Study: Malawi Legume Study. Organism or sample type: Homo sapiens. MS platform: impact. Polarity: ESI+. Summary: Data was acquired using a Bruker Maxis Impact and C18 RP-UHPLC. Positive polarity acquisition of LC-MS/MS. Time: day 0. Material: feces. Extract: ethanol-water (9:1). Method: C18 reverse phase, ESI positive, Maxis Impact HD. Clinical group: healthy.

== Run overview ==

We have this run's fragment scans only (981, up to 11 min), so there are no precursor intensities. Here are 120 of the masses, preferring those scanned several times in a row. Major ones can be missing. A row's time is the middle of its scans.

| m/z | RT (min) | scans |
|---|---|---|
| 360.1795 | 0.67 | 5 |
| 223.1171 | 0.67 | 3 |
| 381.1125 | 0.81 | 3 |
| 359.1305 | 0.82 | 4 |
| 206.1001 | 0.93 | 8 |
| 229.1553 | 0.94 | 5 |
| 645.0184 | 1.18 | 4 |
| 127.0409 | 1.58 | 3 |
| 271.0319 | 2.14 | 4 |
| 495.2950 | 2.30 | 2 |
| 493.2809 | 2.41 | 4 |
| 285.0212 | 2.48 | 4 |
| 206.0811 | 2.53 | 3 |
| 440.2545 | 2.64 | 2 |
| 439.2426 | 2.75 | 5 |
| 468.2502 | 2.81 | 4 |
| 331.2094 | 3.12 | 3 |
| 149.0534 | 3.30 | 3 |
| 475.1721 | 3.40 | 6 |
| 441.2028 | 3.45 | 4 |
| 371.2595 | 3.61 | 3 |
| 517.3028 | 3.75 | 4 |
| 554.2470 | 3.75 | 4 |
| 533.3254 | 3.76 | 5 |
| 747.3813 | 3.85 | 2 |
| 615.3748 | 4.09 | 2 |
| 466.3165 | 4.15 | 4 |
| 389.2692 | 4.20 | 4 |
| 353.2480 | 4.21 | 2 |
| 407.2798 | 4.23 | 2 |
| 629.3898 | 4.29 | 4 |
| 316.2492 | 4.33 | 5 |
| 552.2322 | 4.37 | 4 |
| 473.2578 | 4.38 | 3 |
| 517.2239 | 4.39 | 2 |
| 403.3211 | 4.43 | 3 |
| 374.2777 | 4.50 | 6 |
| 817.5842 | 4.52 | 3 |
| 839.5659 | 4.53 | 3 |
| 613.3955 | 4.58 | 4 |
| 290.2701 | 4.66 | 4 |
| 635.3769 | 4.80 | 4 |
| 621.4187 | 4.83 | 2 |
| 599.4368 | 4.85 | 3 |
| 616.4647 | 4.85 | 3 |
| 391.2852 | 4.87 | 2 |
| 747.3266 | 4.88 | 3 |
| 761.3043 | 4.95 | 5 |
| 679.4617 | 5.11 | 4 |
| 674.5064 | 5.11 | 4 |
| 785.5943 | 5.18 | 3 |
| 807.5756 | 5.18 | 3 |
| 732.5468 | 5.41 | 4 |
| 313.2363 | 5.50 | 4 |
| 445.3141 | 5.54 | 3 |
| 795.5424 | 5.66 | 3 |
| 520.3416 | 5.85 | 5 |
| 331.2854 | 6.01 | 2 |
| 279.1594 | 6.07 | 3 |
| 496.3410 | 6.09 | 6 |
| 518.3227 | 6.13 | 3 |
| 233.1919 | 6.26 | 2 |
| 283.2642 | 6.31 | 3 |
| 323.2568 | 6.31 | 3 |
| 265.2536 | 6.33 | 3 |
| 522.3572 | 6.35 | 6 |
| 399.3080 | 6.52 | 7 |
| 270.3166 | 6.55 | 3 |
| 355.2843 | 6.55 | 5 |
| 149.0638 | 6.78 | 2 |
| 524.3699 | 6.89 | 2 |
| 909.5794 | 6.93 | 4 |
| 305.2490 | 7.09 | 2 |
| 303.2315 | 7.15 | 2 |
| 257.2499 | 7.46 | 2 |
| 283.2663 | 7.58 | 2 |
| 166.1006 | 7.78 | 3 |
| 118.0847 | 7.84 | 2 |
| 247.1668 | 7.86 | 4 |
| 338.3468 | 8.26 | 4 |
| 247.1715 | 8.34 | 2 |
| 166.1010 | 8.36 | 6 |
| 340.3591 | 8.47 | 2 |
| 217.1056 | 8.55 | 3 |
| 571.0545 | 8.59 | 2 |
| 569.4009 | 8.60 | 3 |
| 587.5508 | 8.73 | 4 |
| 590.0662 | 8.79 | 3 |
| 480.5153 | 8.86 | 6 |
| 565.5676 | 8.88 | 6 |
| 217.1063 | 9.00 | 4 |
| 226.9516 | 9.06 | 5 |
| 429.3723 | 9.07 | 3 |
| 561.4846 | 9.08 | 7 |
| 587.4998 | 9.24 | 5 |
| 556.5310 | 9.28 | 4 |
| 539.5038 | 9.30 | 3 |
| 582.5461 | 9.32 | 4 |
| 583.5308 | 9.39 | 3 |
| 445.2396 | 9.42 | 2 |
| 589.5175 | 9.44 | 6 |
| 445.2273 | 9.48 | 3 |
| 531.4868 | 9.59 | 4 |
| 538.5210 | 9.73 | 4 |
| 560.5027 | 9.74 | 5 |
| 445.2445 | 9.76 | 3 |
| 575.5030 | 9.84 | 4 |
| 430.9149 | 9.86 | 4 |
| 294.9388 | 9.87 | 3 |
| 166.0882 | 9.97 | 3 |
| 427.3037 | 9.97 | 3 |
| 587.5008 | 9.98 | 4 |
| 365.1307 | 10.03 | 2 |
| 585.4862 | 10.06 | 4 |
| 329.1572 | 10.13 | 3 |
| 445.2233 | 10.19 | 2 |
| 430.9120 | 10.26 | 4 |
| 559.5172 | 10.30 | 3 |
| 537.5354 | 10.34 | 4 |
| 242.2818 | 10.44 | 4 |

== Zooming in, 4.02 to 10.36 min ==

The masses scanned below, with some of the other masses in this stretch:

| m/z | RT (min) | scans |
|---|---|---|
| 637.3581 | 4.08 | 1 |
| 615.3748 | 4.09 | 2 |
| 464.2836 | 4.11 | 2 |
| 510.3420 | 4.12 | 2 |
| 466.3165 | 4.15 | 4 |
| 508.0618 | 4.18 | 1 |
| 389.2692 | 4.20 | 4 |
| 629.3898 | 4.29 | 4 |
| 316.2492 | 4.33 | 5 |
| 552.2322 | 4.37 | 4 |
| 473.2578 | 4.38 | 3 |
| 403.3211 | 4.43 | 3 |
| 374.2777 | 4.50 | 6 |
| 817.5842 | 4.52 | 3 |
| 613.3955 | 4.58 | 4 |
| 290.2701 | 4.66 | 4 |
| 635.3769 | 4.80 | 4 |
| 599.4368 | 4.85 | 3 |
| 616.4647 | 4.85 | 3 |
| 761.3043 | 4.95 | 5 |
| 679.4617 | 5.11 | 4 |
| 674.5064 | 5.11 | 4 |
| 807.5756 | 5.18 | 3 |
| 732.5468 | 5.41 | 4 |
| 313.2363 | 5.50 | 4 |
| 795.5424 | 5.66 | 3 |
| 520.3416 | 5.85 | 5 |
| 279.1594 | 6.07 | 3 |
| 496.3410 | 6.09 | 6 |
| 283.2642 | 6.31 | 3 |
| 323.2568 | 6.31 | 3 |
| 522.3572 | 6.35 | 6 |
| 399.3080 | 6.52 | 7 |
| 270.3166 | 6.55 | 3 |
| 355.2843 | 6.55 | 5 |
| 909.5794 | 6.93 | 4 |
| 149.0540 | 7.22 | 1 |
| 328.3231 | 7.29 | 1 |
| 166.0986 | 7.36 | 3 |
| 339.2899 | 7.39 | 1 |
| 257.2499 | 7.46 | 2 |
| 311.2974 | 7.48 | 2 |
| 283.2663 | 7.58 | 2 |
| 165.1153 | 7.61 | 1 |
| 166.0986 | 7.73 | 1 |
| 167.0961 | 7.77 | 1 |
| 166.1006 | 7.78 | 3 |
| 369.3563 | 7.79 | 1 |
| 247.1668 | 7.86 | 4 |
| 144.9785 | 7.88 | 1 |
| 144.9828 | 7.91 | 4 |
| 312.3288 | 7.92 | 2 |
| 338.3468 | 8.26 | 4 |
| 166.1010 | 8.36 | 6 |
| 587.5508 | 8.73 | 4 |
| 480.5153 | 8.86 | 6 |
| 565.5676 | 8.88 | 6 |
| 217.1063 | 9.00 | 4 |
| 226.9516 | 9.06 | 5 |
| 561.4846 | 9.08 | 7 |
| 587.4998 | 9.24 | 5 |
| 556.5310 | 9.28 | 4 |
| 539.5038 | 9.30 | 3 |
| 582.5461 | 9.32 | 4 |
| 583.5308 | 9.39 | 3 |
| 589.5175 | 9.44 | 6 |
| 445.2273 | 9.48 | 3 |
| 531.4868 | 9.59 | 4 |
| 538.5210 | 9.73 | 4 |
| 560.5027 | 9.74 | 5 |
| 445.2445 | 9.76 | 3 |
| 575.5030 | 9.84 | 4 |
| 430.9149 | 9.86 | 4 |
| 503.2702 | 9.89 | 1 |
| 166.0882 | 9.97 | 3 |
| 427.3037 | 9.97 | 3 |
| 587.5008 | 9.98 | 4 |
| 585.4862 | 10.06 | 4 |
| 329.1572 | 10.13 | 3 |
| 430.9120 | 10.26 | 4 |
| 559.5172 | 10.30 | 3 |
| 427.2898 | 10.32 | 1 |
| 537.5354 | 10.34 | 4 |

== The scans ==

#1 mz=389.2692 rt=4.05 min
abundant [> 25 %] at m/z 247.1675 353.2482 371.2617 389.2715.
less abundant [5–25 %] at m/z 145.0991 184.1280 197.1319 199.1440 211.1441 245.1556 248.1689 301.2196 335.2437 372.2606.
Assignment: The ion is C24H37O4+.

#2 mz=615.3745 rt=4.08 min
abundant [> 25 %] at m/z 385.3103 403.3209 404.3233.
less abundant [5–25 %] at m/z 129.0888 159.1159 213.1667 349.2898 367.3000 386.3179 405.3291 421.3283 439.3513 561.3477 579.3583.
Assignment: C32H55O11+; most likely C32H54O11 as [M+H]+. No structure assigned. Estimated probability 0.87. Likely class: Steroids and steroid derivatives. This scan alone may not settle the call.
Assigned peaks:
385.3103 C26H41O2+
386.3179 C26H42O2+•
403.3209 C26H43O3+

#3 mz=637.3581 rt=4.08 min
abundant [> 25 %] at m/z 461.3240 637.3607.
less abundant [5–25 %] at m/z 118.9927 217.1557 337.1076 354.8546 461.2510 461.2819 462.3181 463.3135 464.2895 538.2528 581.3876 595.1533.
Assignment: Comes out with scan 2, and together they fit one molecule, C32H54O11, as [M+H]+ there and [M+Na]+ here. That would make the ion C32H54NaO11+.
Assigned peaks:
217.1557 C13H22NaO+
337.1076 C20H17O5+
461.2510 C24H38NaO7+
461.3240 C26H46NaO5+
464.2895 C30H40O4+•
637.3607 C32H54NaO11+ (precursor)

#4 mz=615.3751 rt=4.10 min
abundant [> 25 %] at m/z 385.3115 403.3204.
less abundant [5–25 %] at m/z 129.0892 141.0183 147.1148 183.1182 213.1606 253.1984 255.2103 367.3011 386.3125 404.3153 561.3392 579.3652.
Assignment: The ion is C32H55O11+. This scan alone may not settle the call. Estimated probability 0.96.
Assigned peaks:
141.0183 C6H5O4+
255.2103 C19H27+
385.3115 C26H41O2+
403.3204 C26H43O3+
561.3392 C32H49O8+

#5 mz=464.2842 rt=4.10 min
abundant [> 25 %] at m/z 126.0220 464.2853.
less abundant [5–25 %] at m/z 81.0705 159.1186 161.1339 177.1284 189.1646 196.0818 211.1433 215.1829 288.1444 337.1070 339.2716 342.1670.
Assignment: The ion is C26H42NO4S+. This scan alone may not settle the call.

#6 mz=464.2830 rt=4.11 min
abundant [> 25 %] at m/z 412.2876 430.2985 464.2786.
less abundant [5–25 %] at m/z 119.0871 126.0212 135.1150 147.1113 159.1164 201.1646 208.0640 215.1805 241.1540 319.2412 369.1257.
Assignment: Small ions: 159.1164 C12H15+.

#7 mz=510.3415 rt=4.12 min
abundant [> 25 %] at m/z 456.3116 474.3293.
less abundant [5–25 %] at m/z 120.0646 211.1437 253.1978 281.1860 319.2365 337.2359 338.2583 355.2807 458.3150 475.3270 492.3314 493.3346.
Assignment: Best ion formula, uncertain: C28H48NO7+. Estimated probability 0.80. Likely class: Steroids and steroid derivatives.
Assigned peaks:
120.0646 C4H10NO3+
337.2359 C20H33O4+
456.3116 C28H42NO4+
475.3270 C28H45NO5+•
492.3314 C28H46NO6+

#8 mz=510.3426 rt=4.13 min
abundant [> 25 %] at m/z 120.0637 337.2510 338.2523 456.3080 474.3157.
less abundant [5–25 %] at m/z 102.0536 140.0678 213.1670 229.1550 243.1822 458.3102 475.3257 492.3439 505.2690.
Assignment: The ion is C28H48NO7+.

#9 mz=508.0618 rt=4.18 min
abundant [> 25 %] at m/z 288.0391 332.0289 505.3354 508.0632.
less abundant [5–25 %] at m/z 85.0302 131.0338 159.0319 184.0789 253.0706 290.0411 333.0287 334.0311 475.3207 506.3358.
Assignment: Best ion formula, uncertain: C20H18ClF3NO9+. Estimated probability 0.64.
Possible structures for C20H17ClF3NO9 [M+H]+ (probability):
O=C1Nc2c(OC3OC(C(=O)O)C(O)C(O)C3O)cc(Cl)cc2C(C#CC2CC2)(C(F)(F)F)O1 (0.32)
none of these (0.68)
Assigned peaks:
131.0338 C5H7O4+
184.0789 C6H12F2NO3+
333.0287 C18H9ClF3O+
508.0632 C20H18ClF3NO9+ (precursor)

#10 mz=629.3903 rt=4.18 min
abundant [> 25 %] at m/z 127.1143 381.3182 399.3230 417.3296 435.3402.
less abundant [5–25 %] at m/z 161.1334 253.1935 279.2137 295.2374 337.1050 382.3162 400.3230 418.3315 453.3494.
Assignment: Best ion formula, uncertain: C33H57O11+. This scan alone may not settle the call.

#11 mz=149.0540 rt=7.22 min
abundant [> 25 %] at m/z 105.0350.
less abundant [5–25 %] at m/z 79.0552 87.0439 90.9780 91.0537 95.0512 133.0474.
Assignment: Unassigned.

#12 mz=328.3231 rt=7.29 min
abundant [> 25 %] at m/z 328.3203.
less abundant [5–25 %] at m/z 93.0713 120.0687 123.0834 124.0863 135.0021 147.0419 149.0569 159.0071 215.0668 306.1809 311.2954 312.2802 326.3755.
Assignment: Best ion formula, uncertain: C20H42NO2+. This scan alone may not settle the call.

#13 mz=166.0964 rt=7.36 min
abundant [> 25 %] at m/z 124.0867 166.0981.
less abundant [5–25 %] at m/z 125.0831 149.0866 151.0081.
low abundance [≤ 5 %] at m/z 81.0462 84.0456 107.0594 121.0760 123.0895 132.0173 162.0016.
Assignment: Precursor loses C2H2O to 124.0867. Small ions: 124.0867 C6H10N3+, 121.0760 C7H9N2+.

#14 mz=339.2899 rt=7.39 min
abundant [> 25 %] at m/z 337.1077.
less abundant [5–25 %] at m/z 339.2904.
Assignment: Best ion formula, uncertain: C21H39O3+. This scan alone may not settle the call. Much of the strong signal is not assigned to this ion.

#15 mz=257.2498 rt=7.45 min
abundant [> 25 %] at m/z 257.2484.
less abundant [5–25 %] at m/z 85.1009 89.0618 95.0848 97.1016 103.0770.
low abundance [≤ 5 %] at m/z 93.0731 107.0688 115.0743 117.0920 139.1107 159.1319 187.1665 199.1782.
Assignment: Small ions: 117.0920 C6H13O2+, 97.1016 C7H13+.

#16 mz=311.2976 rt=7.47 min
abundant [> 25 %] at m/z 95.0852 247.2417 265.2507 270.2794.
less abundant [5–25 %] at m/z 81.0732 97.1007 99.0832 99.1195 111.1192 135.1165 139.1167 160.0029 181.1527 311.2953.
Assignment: Small ions: 97.1007 C7H13+, 95.0852 C7H11+.

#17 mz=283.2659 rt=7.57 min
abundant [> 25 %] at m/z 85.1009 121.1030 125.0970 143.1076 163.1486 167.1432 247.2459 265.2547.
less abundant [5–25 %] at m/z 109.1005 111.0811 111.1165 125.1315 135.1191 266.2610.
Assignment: Precursor loses H2O to 265.2547. Small ions: 143.1076 C8H15O2+, 125.0970 C8H13O+.

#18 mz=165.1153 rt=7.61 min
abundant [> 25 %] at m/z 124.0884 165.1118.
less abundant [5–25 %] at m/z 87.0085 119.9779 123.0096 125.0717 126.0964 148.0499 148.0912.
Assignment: Unknown.

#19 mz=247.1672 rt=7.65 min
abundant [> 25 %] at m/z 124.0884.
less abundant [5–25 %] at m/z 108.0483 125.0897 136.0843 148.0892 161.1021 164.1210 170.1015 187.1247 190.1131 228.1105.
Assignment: Best ion formula, uncertain: C12H19N6+. This scan alone may not settle the call.

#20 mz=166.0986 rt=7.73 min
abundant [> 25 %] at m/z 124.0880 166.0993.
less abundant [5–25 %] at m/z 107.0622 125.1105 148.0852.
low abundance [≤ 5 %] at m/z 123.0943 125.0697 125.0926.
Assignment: Precursor loses C2H2O to 124.0880. Tentative formulas, best first: C8H12N3O+, score 0.10.

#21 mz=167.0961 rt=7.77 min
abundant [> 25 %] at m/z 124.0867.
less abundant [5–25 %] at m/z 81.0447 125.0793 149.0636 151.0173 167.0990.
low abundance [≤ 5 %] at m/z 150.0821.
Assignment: No annotation.

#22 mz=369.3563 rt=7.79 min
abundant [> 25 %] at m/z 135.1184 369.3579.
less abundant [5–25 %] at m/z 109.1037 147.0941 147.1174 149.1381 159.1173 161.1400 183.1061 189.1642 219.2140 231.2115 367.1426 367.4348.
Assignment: Small ions: 161.1400 C6H17N4O+, 159.1173 C12H15+, 147.1174 C11H15+.

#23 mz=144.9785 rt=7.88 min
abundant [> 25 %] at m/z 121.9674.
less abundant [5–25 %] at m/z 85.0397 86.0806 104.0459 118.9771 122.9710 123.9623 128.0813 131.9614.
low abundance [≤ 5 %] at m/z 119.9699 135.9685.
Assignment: Likely inorganic or metal-containing ion. Estimated probability 0.80.

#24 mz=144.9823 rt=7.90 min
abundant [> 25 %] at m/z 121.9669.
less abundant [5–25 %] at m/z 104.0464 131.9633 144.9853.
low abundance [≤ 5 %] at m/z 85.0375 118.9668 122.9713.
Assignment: Likely inorganic or metal-containing ion. Estimated probability 0.80.

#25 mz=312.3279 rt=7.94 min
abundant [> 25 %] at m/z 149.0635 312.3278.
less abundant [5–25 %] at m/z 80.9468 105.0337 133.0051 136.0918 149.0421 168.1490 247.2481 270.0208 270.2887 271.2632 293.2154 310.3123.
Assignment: Best ion formula, uncertain: C20H42NO+. This scan alone may not settle the call.

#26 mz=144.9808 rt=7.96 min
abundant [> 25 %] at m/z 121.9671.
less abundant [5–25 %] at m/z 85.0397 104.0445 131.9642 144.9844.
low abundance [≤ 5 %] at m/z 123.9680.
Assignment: Best ion formula, uncertain: C2H7ClO3P+. This scan alone may not settle the call. Much of the strong signal is not assigned to this ion.

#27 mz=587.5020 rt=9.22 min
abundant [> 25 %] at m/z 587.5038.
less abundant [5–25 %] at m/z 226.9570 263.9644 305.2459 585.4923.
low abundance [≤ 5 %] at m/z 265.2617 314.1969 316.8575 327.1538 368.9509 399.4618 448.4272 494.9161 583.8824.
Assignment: Best ion formula, uncertain: C36H68NaO4+. This scan alone may not settle the call.

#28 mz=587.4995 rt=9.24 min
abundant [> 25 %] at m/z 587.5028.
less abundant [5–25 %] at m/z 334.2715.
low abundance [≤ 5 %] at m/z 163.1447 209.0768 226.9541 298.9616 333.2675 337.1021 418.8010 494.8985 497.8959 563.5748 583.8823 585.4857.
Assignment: Best ion formula, uncertain: C36H68NaO4+. This scan alone may not settle the call.

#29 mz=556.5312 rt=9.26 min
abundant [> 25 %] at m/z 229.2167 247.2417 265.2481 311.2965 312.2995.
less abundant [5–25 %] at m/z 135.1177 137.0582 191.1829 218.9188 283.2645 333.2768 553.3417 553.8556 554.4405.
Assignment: C34H70NO4+; most likely C34H66O4 as [M+NH4]+. No structure assigned. Estimated probability 0.71. Likely class: Fatty Acyls.
Possible structures for C34H66O4 [M+NH4]+ (probability):
Hexadecanoyl-5-hydroxyoctadecanoate ester, CCCCCCCCCCCCCCCC(=O)OC(CCCCCCCCCCCCC)CCCC(=O)O (0.09)
FAHFA 34:0, CCCCCCCCCCCCCCCC(=O)OC(CCCCCCCCC)CCCCCCCC(=O)O (0.08)
14-tetradecanoyloxyicosanoic acid, CCCCCCCCCCCCCC(=O)OC(CCCCCC)CCCCCCCCCCCCC(=O)O (0.04)
none of these (0.79)
Assigned peaks:
135.1177 C10H15+
229.2167 C14H29O2+
247.2417 C18H31+
283.2645 C18H35O2+
311.2965 C20H39O2+

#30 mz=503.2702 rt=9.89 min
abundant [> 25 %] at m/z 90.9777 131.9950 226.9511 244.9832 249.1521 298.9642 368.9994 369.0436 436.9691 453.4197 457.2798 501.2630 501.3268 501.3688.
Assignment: Unassigned.

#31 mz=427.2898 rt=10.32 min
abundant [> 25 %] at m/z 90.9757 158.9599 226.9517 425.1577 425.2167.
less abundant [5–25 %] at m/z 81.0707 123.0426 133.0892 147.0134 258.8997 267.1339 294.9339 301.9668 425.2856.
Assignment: Small ions: 81.0707 C6H9+.

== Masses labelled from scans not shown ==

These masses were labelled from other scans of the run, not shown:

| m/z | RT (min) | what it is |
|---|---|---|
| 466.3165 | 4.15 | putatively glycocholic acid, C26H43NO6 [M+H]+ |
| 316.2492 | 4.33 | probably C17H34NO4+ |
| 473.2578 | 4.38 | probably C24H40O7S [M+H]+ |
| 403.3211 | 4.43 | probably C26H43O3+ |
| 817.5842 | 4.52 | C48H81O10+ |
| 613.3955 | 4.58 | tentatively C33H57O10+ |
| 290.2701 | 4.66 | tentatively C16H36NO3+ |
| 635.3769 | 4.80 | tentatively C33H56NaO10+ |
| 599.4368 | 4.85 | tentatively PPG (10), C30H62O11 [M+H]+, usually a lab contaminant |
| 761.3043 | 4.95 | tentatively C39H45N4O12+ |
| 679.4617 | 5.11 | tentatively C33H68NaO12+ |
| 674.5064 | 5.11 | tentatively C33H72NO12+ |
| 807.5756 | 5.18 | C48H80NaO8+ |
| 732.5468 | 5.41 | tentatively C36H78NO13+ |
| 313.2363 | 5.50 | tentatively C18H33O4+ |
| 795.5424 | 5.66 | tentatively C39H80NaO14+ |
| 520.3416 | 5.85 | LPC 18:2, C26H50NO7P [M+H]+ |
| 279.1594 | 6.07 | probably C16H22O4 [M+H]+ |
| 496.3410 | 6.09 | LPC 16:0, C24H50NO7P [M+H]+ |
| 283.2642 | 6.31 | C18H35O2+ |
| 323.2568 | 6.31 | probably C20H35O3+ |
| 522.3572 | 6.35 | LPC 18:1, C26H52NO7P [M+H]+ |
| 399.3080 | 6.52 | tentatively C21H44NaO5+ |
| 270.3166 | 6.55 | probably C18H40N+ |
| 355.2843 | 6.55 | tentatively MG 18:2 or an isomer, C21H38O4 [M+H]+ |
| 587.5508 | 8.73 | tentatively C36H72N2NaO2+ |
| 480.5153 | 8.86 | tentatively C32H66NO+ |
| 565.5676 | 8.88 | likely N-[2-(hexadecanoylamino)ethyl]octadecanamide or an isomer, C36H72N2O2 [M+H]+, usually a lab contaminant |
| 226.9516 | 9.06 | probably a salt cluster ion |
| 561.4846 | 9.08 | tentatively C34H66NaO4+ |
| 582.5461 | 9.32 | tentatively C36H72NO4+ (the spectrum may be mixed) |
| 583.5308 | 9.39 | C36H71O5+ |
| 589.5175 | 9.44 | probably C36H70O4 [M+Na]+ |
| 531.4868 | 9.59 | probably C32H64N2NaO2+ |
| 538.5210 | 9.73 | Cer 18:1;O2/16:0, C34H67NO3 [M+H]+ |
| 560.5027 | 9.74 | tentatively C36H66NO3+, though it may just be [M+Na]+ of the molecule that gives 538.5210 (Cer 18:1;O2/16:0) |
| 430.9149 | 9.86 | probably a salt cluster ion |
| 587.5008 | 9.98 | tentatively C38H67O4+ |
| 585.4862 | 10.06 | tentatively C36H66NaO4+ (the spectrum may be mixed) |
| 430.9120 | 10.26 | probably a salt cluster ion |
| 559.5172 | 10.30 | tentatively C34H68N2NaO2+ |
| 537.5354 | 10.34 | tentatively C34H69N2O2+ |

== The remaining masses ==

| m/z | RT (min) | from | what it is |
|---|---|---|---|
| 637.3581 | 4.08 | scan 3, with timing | probably [M+Na]+ of the molecule that gives 615.3748 (C32H54O11) |
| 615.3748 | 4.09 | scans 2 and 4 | probably C32H54O11 [M+H]+ |
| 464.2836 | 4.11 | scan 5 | probably C26H42NO4S+ |
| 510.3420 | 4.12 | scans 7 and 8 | tentatively C28H48NO7+ |
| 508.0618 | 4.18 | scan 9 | tentatively C20H18ClF3NO9+ |
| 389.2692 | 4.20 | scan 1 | probably C24H37O4+ |
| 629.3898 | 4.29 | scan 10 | tentatively C33H57O11+ |
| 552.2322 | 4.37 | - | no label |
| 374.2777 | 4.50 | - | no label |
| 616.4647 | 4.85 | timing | probably [M+NH4]+ of the molecule that gives 599.4368 (tentatively PPG (10)), usually a lab contaminant |
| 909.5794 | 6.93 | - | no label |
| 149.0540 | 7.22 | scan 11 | no label |
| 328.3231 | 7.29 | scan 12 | tentatively C20H42NO2+ |
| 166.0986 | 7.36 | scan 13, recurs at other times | no label (perhaps background, or a peak's tail) |
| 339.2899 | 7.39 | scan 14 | tentatively C21H39O3+ (the spectrum may be mixed) |
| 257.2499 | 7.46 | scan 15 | no label |
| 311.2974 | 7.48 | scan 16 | no label |
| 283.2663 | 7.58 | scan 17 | no label |
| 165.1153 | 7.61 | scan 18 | no label |
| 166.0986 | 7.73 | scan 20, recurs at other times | no label (perhaps background, or a peak's tail) |
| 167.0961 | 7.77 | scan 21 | no label |
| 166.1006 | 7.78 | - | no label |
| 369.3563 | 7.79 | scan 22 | no label |
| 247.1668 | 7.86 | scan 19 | tentatively C12H19N6+ |
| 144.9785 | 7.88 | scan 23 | probably an inorganic or metal-containing ion |
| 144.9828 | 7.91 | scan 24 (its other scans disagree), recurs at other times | probably an inorganic or metal-containing ion (perhaps background, or a peak's tail) |
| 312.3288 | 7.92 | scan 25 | tentatively C20H42NO+ |
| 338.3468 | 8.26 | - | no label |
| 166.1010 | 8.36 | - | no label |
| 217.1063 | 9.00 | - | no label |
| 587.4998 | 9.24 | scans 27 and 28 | tentatively C36H68NaO4+ |
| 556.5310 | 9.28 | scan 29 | probably C34H66O4 [M+NH4]+ |
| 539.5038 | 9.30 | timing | probably [M+H]+ of the molecule that gives 556.5310 (C34H66O4) |
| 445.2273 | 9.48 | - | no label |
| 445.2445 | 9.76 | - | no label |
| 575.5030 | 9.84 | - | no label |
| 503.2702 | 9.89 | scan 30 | no label |
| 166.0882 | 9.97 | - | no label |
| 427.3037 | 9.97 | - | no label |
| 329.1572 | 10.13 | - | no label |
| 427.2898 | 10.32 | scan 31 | no label |

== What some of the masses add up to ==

- At 4.09 min, 2 masses probably come from one molecule, C32H54O11: 615.3748 [M+H]+ and 637.3581 [M+Na]+.
- At 4.85 min, 2 masses probably come from one molecule, tentatively PPG (10) (C30H62O11), usually a lab contaminant: 599.4368 [M+H]+ and 616.4647 [M+NH4]+.
- At 9.28 min, 2 masses probably come from one molecule, C34H66O4: 556.5310 [M+NH4]+ and 539.5038 [M+H]+.